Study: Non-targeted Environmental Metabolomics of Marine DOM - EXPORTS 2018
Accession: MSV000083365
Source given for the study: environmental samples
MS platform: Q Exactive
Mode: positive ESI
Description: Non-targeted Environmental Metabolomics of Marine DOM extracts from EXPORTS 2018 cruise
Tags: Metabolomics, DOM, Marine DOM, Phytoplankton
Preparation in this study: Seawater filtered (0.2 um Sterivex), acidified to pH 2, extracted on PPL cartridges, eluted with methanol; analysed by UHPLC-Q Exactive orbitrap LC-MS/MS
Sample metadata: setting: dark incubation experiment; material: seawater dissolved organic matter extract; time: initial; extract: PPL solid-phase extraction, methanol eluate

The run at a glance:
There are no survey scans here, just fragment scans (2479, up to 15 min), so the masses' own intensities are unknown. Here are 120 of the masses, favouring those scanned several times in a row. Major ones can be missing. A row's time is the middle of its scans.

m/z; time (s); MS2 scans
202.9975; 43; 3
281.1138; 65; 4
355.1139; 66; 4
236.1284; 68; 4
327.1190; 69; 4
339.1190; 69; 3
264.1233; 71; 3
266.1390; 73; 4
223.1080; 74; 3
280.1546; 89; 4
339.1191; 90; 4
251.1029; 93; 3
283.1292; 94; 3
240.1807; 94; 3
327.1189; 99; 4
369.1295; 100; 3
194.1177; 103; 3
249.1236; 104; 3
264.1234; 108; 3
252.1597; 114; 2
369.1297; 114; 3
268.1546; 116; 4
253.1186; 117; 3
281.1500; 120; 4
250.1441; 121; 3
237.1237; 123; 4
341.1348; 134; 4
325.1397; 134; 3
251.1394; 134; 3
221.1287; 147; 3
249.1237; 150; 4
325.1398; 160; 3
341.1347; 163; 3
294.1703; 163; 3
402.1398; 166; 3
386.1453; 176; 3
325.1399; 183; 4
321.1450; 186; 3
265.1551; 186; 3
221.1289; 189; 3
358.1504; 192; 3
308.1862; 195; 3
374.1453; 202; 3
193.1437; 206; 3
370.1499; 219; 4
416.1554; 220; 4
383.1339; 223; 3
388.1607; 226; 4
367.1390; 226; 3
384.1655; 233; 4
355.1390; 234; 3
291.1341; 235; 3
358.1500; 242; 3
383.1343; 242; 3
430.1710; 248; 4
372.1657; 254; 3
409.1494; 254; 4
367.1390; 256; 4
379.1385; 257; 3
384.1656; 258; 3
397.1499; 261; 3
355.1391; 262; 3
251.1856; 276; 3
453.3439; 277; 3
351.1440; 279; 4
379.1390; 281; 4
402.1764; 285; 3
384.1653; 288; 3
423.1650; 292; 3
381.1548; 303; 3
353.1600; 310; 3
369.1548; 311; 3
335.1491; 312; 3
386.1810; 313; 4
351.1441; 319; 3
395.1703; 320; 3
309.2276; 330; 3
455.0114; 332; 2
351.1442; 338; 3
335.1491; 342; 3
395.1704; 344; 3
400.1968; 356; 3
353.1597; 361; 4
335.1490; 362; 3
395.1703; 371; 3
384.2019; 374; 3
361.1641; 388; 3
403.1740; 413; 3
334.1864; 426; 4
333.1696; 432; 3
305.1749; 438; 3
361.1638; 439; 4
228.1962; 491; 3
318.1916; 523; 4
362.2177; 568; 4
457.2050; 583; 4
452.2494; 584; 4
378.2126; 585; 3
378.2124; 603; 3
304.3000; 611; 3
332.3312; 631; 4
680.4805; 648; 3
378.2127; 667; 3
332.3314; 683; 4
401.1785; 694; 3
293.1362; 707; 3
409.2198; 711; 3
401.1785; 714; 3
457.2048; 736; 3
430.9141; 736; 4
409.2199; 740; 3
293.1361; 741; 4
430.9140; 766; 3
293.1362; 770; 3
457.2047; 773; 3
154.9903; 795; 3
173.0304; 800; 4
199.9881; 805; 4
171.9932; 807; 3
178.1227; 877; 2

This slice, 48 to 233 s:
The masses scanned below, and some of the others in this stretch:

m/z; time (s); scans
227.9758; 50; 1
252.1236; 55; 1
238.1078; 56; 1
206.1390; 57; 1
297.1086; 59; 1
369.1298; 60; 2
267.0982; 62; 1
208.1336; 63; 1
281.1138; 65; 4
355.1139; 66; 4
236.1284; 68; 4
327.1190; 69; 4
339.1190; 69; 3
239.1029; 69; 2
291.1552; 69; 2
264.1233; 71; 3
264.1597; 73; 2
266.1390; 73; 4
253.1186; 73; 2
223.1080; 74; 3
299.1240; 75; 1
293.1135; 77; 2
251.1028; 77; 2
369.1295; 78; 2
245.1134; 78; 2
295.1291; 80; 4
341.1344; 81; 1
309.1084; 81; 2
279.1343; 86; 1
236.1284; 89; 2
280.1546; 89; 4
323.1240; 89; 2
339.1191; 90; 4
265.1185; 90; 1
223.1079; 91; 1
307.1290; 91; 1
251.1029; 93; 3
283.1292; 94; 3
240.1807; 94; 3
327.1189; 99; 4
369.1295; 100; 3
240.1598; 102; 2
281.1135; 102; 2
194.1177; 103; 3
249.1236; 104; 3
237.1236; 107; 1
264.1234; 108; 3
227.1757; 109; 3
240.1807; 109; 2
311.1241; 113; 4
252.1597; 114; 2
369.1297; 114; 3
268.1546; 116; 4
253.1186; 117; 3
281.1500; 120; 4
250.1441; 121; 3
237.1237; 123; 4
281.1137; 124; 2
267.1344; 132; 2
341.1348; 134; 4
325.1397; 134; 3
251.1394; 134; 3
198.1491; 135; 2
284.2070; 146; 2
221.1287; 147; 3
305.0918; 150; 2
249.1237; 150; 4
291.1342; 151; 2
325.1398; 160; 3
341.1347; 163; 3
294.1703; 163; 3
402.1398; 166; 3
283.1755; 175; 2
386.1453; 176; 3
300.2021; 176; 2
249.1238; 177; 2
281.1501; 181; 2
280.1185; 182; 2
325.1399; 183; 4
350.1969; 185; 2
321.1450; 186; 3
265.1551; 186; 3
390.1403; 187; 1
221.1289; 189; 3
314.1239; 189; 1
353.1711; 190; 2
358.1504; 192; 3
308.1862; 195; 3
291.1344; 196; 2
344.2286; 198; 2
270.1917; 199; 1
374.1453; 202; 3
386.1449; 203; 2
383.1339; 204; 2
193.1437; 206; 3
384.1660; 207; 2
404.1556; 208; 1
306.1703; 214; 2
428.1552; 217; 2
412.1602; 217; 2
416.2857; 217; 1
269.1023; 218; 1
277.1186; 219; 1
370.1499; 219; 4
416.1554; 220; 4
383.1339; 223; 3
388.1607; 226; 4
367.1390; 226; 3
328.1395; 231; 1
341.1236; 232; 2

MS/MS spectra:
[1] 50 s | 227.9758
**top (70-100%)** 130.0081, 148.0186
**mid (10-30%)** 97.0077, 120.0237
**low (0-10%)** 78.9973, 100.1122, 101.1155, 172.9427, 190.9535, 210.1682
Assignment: Losses from the precursor: SO3 to 148.0186.

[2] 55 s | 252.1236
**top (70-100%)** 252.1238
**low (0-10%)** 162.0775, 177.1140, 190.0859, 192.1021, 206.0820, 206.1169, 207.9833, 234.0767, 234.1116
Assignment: Composition C13H18NO4+; not identified further. Confidence 0.90.
Fragment ions:
- 252.1238 = C13H18NO4+ (precursor)
- 206.1169 = C12H16NO2+
- 206.0820 = C11H12NO3+
- 192.1021 = C11H14NO2+
- 190.0859 = C11H12NO2+
- 177.1140 = C11H15NO+•

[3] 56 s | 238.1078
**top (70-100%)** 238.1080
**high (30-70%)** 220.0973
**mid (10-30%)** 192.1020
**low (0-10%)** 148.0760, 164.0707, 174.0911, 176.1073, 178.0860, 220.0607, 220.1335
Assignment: Composition C12H16NO4+; not identified further. Confidence 1.00.
Fragment ions:
- 238.1080 = C12H16NO4+ (precursor)
- 220.0973 = C12H14NO3+
- 192.1020 = C11H14NO2+
- 178.0860 = C10H12NO2+
- 176.1073 = C11H14NO+
- 174.0911 = C11H12NO+
- 164.0707 = C9H10NO2+
- 148.0760 = C9H10NO+

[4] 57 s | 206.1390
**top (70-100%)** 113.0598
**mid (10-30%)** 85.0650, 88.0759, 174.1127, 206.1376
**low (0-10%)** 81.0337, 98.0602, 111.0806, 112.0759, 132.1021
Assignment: Likely formula C9H19NO4 ([M+H]+, ion C9H20NO4+). Confidence 0.71.
Fragment ions:
- 206.1376 = C9H20NO4+ (precursor)
- 174.1127 = C8H16NO3+
- 132.1021 = C6H14NO2+
- 113.0598 = C6H9O2+
- 112.0759 = C6H10NO+
- 111.0806 = C7H11O+
- 98.0602 = C5H8NO+
- 88.0759 = C4H10NO+
- 85.0650 = C5H9O+
- 81.0337 = C5H5O+

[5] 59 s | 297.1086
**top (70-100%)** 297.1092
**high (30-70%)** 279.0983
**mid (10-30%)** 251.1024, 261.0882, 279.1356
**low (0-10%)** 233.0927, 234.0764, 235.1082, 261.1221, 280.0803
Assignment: Composition C13H17N2O6+; not identified further. Confidence 1.00.
Fragment ions:
- 297.1092 = C13H17N2O6+ (precursor)
- 279.0983 = C13H15N2O5+
- 251.1024 = C12H15N2O4+
- 235.1082 = C12H15N2O3+
- 234.0764 = C12H12NO4+
- 233.0927 = C12H13N2O3+

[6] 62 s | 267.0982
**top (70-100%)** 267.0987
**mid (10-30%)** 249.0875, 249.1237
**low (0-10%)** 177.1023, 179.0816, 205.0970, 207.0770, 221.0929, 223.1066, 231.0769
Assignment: Composition C12H15N2O5+; not identified further. Confidence 0.99.
Fragment ions:
- 267.0987 = C12H15N2O5+ (precursor)
- 249.0875 = C12H13N2O4+
- 231.0769 = C12H11N2O3+
- 221.0929 = C11H13N2O3+
- 207.0770 = C10H11N2O3+
- 205.0970 = C11H13N2O2+
- 179.0816 = C9H11N2O2+
- 177.1023 = C10H13N2O+

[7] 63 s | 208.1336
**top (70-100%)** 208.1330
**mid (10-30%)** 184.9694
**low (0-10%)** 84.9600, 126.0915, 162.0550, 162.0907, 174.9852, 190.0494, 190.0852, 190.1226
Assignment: Tentative composition C12H18NO2+.

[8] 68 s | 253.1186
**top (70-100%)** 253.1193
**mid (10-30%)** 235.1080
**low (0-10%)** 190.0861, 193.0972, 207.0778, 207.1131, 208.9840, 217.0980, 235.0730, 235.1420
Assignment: Composition C12H17N2O4+; not identified further. Confidence 0.99.
Fragment ions:
- 253.1193 = C12H17N2O4+ (precursor)
- 235.1080 = C12H15N2O3+
- 217.0980 = C12H13N2O2+
- 207.1131 = C11H15N2O2+
- 193.0972 = C10H13N2O2+
- 190.0861 = C11H12NO2+

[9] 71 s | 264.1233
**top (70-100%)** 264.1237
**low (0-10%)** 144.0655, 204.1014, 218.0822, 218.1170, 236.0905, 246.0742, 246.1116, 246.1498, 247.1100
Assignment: Composition C14H18NO4+; not identified further. Confidence 1.00.
Fragment ions:
- 264.1237 = C14H18NO4+ (precursor)
- 218.1170 = C13H16NO2+
- 218.0822 = C12H12NO3+
- 204.1014 = C12H14NO2+
- 144.0655 = C6H10NO3+

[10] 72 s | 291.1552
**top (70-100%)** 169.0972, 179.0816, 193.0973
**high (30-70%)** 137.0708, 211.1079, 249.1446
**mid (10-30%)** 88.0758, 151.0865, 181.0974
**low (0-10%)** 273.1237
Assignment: Likely formula C12H22N2O6 ([M+H]+, ion C12H23N2O6+). Confidence 0.96.
Fragment ions:
- 249.1446 = C10H21N2O5+
- 211.1079 = C10H15N2O3+
- 193.0973 = C10H13N2O2+
- 181.0974 = C9H13N2O2+
- 179.0816 = C9H11N2O2+
- 169.0972 = C8H13N2O2+
- 151.0865 = C8H11N2O+
- 137.0708 = C7H9N2O+
- 88.0758 = C4H10NO+

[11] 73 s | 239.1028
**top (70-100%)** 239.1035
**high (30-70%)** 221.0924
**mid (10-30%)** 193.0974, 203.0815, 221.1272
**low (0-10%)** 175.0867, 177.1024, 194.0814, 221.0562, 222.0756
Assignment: Composition C11H15N2O4+; not identified further. Confidence 1.00.
Fragment ions:
- 239.1035 = C11H15N2O4+ (precursor)
- 222.0756 = C11H12NO4+
- 221.0924 = C11H13N2O3+
- 203.0815 = C11H11N2O2+
- 194.0814 = C10H12NO3+
- 193.0974 = C10H13N2O2+
- 177.1024 = C10H13N2O+
- 175.0867 = C10H11N2O+

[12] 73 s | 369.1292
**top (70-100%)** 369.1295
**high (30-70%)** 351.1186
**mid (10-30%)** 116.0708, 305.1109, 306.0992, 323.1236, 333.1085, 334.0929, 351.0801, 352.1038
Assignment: Best formula C16H20N2O8 as [M+H]+; not identified further.
Fragment ions:
- 369.1295 = C16H21N2O8+ (precursor)
- 352.1038 = C16H18NO8+
- 351.1186 = C16H19N2O7+
- 334.0929 = C16H16NO7+
- 333.1085 = C16H17N2O6+
- 323.1236 = C15H19N2O6+
- 305.1109 = C12H19NO8+•
- 116.0708 = C5H10NO2+

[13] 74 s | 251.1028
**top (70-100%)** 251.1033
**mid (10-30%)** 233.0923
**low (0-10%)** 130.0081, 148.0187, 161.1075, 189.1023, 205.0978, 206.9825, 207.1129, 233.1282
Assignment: Composition C12H15N2O4+; not identified further. Confidence 1.00.
Fragment ions:
- 251.1033 = C12H15N2O4+ (precursor)
- 233.0923 = C12H13N2O3+
- 207.1129 = C11H15N2O2+
- 205.0978 = C11H13N2O2+
- 189.1023 = C11H13N2O+
- 161.1075 = C10H13N2+

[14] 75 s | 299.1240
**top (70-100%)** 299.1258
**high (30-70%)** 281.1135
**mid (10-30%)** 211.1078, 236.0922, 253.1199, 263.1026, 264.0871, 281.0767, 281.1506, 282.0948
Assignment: Composition C13H19N2O6+; not identified further. Confidence 1.00.
Fragment ions:
- 299.1258 = C13H19N2O6+ (precursor)
- 281.1135 = C13H17N2O5+
- 264.0871 = C13H14NO5+
- 263.1026 = C13H15N2O4+
- 236.0922 = C12H14NO4+
- 211.1078 = C10H15N2O3+

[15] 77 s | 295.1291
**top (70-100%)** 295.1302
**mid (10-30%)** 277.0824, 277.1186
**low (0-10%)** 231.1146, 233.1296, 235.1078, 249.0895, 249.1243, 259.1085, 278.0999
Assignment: Composition C14H19N2O5+; not identified further. Confidence 1.00.
Fragment ions:
- 295.1302 = C14H19N2O5+ (precursor)
- 277.1186 = C14H17N2O4+
- 259.1085 = C14H15N2O3+
- 249.1243 = C13H17N2O3+
- 235.1078 = C12H15N2O3+
- 233.1296 = C13H17N2O2+

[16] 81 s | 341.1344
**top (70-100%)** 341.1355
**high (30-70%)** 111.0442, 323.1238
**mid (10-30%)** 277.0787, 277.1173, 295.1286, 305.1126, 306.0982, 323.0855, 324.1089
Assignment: Composition C15H21N2O7+; not identified further. Confidence 0.99.
Fragment ions:
- 341.1355 = C15H21N2O7+ (precursor)
- 324.1089 = C15H18NO7+
- 323.1238 = C15H19N2O6+
- 306.0982 = C15H16NO6+
- 305.1126 = C15H17N2O5+
- 295.1286 = C14H19N2O5+
- 111.0442 = C6H7O2+

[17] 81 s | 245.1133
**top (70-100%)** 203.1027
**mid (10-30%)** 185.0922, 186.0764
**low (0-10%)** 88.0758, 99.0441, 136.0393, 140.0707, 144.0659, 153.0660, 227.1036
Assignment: Composition C10H17N2O5+; not identified further. Confidence 1.00.
Fragment ions:
- 227.1036 = C10H15N2O4+
- 203.1027 = C8H15N2O4+
- 186.0764 = C8H12NO4+
- 185.0922 = C8H13N2O3+
- 153.0660 = C7H9N2O2+
- 144.0659 = C6H10NO3+
- 140.0707 = C7H10NO2+
- 136.0393 = C7H6NO2+
- 99.0441 = C5H7O2+
- 88.0758 = C4H10NO+

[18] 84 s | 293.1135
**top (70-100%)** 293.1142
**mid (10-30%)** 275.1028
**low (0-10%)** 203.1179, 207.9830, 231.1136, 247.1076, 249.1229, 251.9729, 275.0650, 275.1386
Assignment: Composition C14H17N2O5+; not identified further. Confidence 1.00.
Fragment ions:
- 293.1142 = C14H17N2O5+ (precursor)
- 275.1028 = C14H15N2O4+
- 249.1229 = C13H17N2O3+
- 247.1076 = C13H15N2O3+
- 231.1136 = C13H15N2O2+
- 203.1179 = C12H15N2O+

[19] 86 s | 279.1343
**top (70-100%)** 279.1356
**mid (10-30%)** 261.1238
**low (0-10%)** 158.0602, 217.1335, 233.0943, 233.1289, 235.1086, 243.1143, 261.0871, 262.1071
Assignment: Composition C14H19N2O4+; not identified further. Confidence 0.91.
Fragment ions:
- 279.1356 = C14H19N2O4+ (precursor)
- 262.1071 = C14H16NO4+
- 261.1238 = C14H17N2O3+
- 235.1086 = C12H15N2O3+
- 233.1289 = C13H17N2O2+
- 217.1335 = C13H17N2O+
- 158.0602 = C10H8NO+

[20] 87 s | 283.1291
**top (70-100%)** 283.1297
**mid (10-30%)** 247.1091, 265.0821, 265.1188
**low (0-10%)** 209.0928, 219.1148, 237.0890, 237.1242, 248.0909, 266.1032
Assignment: Composition C13H19N2O5+; not identified further. Confidence 1.00.
Fragment ions:
- 283.1297 = C13H19N2O5+ (precursor)
- 266.1032 = C13H16NO5+
- 265.1188 = C13H17N2O4+
- 248.0909 = C13H14NO4+
- 237.1242 = C12H17N2O3+
- 209.0928 = C10H13N2O3+

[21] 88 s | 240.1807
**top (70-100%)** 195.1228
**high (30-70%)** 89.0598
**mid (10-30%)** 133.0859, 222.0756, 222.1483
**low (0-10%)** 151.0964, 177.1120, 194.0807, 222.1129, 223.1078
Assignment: [M+NH4]+ of C10H22O5; best candidate, uncertain: 3,6,9,12-Tetraoxatetradecan-1-ol, CCOCCOCCOCCOCCO. This scan alone may not settle the call. Confidence 0.68.
Candidates for C10H22O5 [M+NH4]+, with the chance of each:
- 3,6,9,12-Tetraoxatetradecan-1-ol, CCOCCOCCOCCOCCO (68%)
- none of these (32%)
Fragment ions:
- 195.1228 = C8H19O5+
- 177.1120 = C8H17O4+
- 151.0964 = C6H15O4+
- 89.0598 = C4H9O2+

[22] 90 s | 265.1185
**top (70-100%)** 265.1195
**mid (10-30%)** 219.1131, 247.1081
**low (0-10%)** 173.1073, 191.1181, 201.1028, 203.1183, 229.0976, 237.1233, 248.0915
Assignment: Composition C13H17N2O4+; not identified further. Confidence 1.00.
Fragment ions:
- 265.1195 = C13H17N2O4+ (precursor)
- 248.0915 = C13H14NO4+
- 247.1081 = C13H15N2O3+
- 237.1233 = C12H17N2O3+
- 229.0976 = C13H13N2O2+
- 219.1131 = C12H15N2O2+
- 203.1183 = C12H15N2O+
- 201.1028 = C12H13N2O+
- 191.1181 = C11H15N2O+
- 173.1073 = C11H13N2+

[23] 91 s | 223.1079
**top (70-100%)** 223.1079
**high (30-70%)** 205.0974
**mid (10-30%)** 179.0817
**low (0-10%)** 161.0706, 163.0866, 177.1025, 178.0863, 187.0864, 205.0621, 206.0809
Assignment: Composition C11H15N2O3+; not identified further. Confidence 1.00.
Fragment ions:
- 223.1079 = C11H15N2O3+ (precursor)
- 206.0809 = C11H12NO3+
- 205.0974 = C11H13N2O2+
- 187.0864 = C11H11N2O+
- 179.0817 = C9H11N2O2+
- 178.0863 = C10H12NO2+
- 177.1025 = C10H13N2O+
- 163.0866 = C9H11N2O+
- 161.0706 = C9H9N2O+

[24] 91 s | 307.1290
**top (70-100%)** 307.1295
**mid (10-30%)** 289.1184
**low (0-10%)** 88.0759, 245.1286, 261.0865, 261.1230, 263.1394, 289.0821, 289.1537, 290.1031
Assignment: Composition C15H19N2O5+; not identified further. Confidence 0.99.
Fragment ions:
- 307.1295 = C15H19N2O5+ (precursor)
- 290.1031 = C15H16NO5+
- 289.1184 = C15H17N2O4+
- 263.1394 = C14H19N2O3+
- 261.1230 = C14H17N2O3+
- 261.0865 = C13H13N2O4+
- 245.1286 = C14H17N2O2+
- 88.0759 = C4H10NO+

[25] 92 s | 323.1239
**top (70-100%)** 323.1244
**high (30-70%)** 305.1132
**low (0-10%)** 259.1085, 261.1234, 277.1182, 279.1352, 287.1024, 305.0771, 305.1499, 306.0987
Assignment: Composition C15H19N2O6+; not identified further. Confidence 0.99.
Fragment ions:
- 323.1244 = C15H19N2O6+ (precursor)
- 305.1132 = C15H17N2O5+
- 287.1024 = C15H15N2O4+
- 277.1182 = C14H17N2O4+
- 261.1234 = C14H17N2O3+
- 259.1085 = C14H15N2O3+

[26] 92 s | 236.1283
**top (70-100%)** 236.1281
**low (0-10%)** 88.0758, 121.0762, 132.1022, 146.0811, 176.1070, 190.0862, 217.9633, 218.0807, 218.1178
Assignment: Composition C13H18NO3+; not identified further. Confidence 0.99.
Fragment ions:
- 236.1281 = C13H18NO3+ (precursor)
- 218.1178 = C13H16NO2+
- 190.0862 = C11H12NO2+
- 176.1070 = C11H14NO+
- 146.0811 = C6H12NO3+
- 132.1022 = C6H14NO2+
- 88.0758 = C4H10NO+

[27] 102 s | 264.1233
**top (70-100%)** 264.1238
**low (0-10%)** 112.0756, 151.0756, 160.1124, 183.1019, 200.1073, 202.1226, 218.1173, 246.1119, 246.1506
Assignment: Composition C14H18NO4+; not identified further. Confidence 0.99.
Fragment ions:
- 264.1238 = C14H18NO4+ (precursor)
- 246.1119 = C14H16NO3+
- 218.1173 = C13H16NO2+
- 202.1226 = C13H16NO+
- 200.1073 = C13H14NO+
- 183.1019 = C10H15O3+
- 160.1124 = C11H14N+
- 151.0756 = C9H11O2+
- 112.0756 = C6H10NO+

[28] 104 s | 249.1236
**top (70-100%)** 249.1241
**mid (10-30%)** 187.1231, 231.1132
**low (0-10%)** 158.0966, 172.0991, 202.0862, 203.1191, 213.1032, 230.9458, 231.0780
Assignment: Composition C13H17N2O3+; not identified further. Confidence 1.00.
Fragment ions:
- 249.1241 = C13H17N2O3+ (precursor)
- 231.1132 = C13H15N2O2+
- 213.1032 = C13H13N2O+
- 202.0862 = C12H12NO2+
- 187.1231 = C12H15N2+
- 172.0991 = C11H12N2+•
- 158.0966 = C11H12N+

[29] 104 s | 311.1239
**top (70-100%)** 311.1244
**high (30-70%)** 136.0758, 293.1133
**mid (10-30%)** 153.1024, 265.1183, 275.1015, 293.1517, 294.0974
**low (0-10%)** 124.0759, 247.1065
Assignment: Likely formula C14H18N2O6 ([M+H]+, ion C14H19N2O6+). Confidence 0.73.
Fragment ions:
- 311.1244 = C14H19N2O6+ (precursor)
- 294.0974 = C14H16NO6+
- 293.1133 = C14H17N2O5+
- 265.1183 = C13H17N2O4+
- 153.1024 = C8H13N2O+
- 136.0758 = C8H10NO+
- 124.0759 = C7H10NO+

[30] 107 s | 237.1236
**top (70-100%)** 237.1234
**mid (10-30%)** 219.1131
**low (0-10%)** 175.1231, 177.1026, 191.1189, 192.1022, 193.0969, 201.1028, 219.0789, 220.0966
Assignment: Composition C12H17N2O3+; not identified further. Confidence 0.99.
Fragment ions:
- 237.1234 = C12H17N2O3+ (precursor)
- 220.0966 = C12H14NO3+
- 219.1131 = C12H15N2O2+
- 201.1028 = C12H13N2O+
- 193.0969 = C10H13N2O2+
- 192.1022 = C11H14NO2+
- 191.1189 = C11H15N2O+
- 177.1026 = C10H13N2O+
- 175.1231 = C11H15N2+

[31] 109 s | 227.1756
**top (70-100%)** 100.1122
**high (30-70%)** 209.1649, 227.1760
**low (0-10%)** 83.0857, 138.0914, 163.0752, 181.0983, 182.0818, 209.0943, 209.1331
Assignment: Composition C12H23N2O2+; not identified further. Confidence 1.00.
Fragment ions:
- 227.1760 = C12H23N2O2+ (precursor)
- 209.1649 = C12H21N2O+
- 100.1122 = C6H14N+
- 83.0857 = C6H11+

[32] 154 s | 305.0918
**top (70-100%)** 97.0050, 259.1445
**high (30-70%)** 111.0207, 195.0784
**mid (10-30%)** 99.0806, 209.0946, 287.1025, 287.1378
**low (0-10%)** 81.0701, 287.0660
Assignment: Tentative composition C9H23O7P2+. Confidence 0.89.
Fragment ions:
- 209.0946 = C8H18O4P+
- 195.0784 = C7H16O4P+
- 111.0207 = C2H8O3P+
- 99.0806 = C6H11O+
- 97.0050 = CH6O3P+
- 81.0701 = C6H9+

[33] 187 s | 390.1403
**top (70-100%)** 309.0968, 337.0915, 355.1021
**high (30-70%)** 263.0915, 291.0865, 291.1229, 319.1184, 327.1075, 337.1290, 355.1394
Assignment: Likely formula C16H20O10 ([M+NH4]+, ion C16H24NO10+). Confidence 0.97.
Fragment ions:
- 355.1021 = C16H19O9+
- 337.0915 = C16H17O8+
- 327.1075 = C15H19O8+
- 309.0968 = C15H17O7+
- 291.0865 = C15H15O6+
- 263.0915 = C14H15O5+

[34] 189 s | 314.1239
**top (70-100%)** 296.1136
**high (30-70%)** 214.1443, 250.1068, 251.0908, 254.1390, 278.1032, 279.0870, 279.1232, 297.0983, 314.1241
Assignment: Composition C14H20NO7+; not identified further. Confidence 1.00.
Fragment ions:
- 314.1241 = C14H20NO7+ (precursor)
- 296.1136 = C14H18NO6+
- 279.0870 = C14H15O6+
- 278.1032 = C14H16NO5+
- 251.0908 = C13H15O5+
- 250.1068 = C13H16NO4+
- 214.1443 = C11H20NO3+

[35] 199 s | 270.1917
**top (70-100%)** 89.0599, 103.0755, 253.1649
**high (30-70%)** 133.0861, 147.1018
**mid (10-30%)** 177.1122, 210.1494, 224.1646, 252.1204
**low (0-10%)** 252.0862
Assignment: C11H24O6, seen as [M+NH4]+; assigned to 2,5,8,11,14-Pentaoxahexadecan-16-ol, COCCOCCOCCOCCOCCO. Confidence 0.91.
Candidates for C11H24O6 [M+NH4]+, with the chance of each:
- 2,5,8,11,14-Pentaoxahexadecan-16-ol, COCCOCCOCCOCCOCCO (91%)
- none of these (9%)
Fragment ions:
- 253.1649 = C11H25O6+
- 177.1122 = C8H17O4+
- 147.1018 = C7H15O3+ (*CCOCCOCCOC)
- 133.0861 = C6H13O3+
- 103.0755 = C5H11O2+ (*CCOCCOC)
- 89.0599 = C4H9O2+

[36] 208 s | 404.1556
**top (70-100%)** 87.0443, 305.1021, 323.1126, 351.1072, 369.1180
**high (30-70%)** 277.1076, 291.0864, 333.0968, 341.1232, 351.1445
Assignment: Likely formula C17H22O10 ([M+NH4]+, ion C17H26NO10+). Confidence 0.95.
Fragment ions:
- 369.1180 = C17H21O9+
- 351.1072 = C17H19O8+
- 341.1232 = C16H21O8+
- 333.0968 = C17H17O7+
- 323.1126 = C16H19O7+
- 305.1021 = C16H17O6+
- 291.0864 = C15H15O6+
- 277.1076 = C15H17O5+
- 87.0443 = C4H7O2+

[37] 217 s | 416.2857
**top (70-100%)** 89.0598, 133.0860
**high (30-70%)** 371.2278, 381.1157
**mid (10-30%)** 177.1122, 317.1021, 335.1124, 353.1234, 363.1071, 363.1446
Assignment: Likely formula C18H38O9 ([M+NH4]+, ion C18H42NO9+). Confidence 0.94.
Fragment ions:
- 371.2278 = C16H35O9+
- 177.1122 = C8H17O4+
- 133.0860 = C6H13O3+
- 89.0598 = C4H9O2+

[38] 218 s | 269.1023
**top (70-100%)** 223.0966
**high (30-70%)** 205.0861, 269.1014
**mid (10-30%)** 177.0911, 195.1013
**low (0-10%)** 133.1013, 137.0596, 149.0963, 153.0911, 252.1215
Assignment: Likely formula C13H16O6 ([M+H]+, ion C13H17O6+). Confidence 0.88.
Fragment ions:
- 269.1014 = C13H17O6+ (precursor)
- 223.0966 = C12H15O4+
- 205.0861 = C12H13O3+
- 195.1013 = C11H15O3+
- 177.0911 = C11H13O2+
- 153.0911 = C9H13O2+
- 149.0963 = C10H13O+
- 137.0596 = C8H9O2+
- 133.1013 = C10H13+

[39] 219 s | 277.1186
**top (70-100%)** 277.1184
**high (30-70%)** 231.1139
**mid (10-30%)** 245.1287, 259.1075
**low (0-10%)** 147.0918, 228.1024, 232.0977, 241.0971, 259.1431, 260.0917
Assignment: Composition C14H17N2O4+; not identified further. Confidence 1.00.
Fragment ions:
- 277.1184 = C14H17N2O4+ (precursor)
- 260.0917 = C14H14NO4+
- 259.1075 = C14H15N2O3+
- 241.0971 = C14H13N2O2+
- 232.0977 = C13H14NO3+
- 231.1139 = C13H15N2O2+
- 147.0918 = C9H11N2+

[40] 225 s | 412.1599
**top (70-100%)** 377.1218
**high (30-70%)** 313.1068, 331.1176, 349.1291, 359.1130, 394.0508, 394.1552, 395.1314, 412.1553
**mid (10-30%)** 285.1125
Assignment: Likely formula C19H22O9 ([M+NH4]+, ion C19H26NO9+).

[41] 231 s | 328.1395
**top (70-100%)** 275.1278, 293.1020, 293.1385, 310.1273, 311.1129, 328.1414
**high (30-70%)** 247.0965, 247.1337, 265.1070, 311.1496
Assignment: Losses from the precursor: NH3 to 311.1129, H2O + NH3 to 293.1020.

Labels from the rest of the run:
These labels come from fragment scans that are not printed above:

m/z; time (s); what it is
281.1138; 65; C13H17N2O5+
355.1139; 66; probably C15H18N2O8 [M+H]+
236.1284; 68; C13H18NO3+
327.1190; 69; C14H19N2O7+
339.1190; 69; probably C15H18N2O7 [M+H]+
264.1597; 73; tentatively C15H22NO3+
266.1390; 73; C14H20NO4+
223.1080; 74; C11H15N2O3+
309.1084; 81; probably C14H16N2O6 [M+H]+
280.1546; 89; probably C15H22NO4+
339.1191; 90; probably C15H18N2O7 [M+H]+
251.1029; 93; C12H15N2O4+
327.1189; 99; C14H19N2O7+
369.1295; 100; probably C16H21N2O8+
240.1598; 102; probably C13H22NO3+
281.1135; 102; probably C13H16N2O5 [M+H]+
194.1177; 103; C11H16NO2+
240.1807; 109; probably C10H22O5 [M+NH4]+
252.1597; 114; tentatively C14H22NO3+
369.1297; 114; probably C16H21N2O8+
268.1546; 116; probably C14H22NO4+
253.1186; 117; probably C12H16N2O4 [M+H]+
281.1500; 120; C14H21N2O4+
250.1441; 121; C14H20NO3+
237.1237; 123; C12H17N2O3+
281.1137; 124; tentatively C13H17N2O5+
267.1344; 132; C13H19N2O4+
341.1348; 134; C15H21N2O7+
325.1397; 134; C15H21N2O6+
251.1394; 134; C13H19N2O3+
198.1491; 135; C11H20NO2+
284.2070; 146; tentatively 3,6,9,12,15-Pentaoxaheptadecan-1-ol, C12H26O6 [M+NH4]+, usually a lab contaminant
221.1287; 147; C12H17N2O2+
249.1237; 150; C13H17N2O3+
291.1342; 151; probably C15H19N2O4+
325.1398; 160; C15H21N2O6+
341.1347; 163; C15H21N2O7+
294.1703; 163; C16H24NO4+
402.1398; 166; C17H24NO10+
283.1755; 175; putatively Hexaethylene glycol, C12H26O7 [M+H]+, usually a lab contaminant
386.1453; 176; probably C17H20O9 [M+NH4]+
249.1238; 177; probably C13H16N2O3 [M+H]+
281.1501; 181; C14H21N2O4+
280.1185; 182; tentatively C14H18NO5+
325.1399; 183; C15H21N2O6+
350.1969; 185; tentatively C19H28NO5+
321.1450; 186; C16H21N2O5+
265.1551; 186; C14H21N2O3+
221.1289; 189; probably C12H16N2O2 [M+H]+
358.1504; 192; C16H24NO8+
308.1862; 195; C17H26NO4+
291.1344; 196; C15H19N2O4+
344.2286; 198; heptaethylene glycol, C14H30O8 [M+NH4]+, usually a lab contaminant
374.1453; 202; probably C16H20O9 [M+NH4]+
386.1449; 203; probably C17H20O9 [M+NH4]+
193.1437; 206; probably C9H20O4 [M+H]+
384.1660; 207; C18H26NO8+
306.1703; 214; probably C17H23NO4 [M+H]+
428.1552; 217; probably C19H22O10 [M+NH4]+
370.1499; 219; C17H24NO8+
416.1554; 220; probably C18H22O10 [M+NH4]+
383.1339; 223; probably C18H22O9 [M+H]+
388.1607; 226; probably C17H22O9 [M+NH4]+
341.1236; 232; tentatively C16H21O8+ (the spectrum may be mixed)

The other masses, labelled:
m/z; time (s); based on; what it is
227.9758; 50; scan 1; unlabelled
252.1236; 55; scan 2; C13H18NO4+
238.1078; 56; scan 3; C12H16NO4+
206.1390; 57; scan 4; probably C9H19NO4 [M+H]+
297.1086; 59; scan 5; C13H17N2O6+
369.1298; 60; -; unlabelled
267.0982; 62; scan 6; C12H15N2O5+
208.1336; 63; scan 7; tentatively C12H18NO2+
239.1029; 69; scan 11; C11H15N2O4+
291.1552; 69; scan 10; probably C12H22N2O6 [M+H]+
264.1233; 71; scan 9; C14H18NO4+
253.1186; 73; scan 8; C12H17N2O4+
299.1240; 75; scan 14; C13H19N2O6+
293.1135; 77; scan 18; C14H17N2O5+
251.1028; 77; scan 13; C12H15N2O4+
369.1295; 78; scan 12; probably C16H20N2O8 [M+H]+
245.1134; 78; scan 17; C10H17N2O5+
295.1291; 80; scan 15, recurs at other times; C14H19N2O5+ (perhaps background, or a peak's tail)
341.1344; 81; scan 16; C15H21N2O7+
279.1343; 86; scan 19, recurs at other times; C14H19N2O4+ (perhaps background, or a peak's tail)
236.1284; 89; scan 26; C13H18NO3+
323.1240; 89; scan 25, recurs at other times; C15H19N2O6+ (perhaps background, or a peak's tail)
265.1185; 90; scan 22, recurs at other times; C13H17N2O4+ (perhaps background, or a peak's tail)
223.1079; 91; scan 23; C11H15N2O3+
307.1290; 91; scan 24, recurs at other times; C15H19N2O5+ (perhaps background, or a peak's tail)
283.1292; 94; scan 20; C13H19N2O5+
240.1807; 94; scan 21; tentatively 3,6,9,12-Tetraoxatetradecan-1-ol, C10H22O5 [M+NH4]+, usually a lab contaminant
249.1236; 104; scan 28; C13H17N2O3+
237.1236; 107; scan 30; C12H17N2O3+
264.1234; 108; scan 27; C14H18NO4+
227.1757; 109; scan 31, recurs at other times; C12H23N2O2+ (perhaps background, or a peak's tail)
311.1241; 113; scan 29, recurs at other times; probably C14H18N2O6 [M+H]+ (perhaps background, or a peak's tail)
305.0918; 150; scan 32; tentatively C9H23O7P2+
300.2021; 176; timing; probably [M+NH4]+ of the molecule that gives 283.1755 (putatively Hexaethylene glycol), usually a lab contaminant
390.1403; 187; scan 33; probably C16H20O10 [M+NH4]+
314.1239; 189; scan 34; C14H20NO7+
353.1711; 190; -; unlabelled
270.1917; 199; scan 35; 2,5,8,11,14-Pentaoxahexadecan-16-ol, C11H24O6 [M+NH4]+, usually a lab contaminant
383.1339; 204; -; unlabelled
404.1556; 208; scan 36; probably C17H22O10 [M+NH4]+
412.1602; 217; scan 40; probably C19H22O9 [M+NH4]+
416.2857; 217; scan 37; probably C18H38O9 [M+NH4]+, in a PEG-type series, so probably a contaminant
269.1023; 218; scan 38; probably C13H16O6 [M+H]+
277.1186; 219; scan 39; C14H17N2O4+
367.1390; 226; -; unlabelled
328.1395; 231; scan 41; unlabelled

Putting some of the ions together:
- At 175 s, 2 masses probably come from one molecule, putatively Hexaethylene glycol (C12H26O7), usually a lab contaminant: 283.1755 [M+H]+ and 300.2021 [M+NH4]+.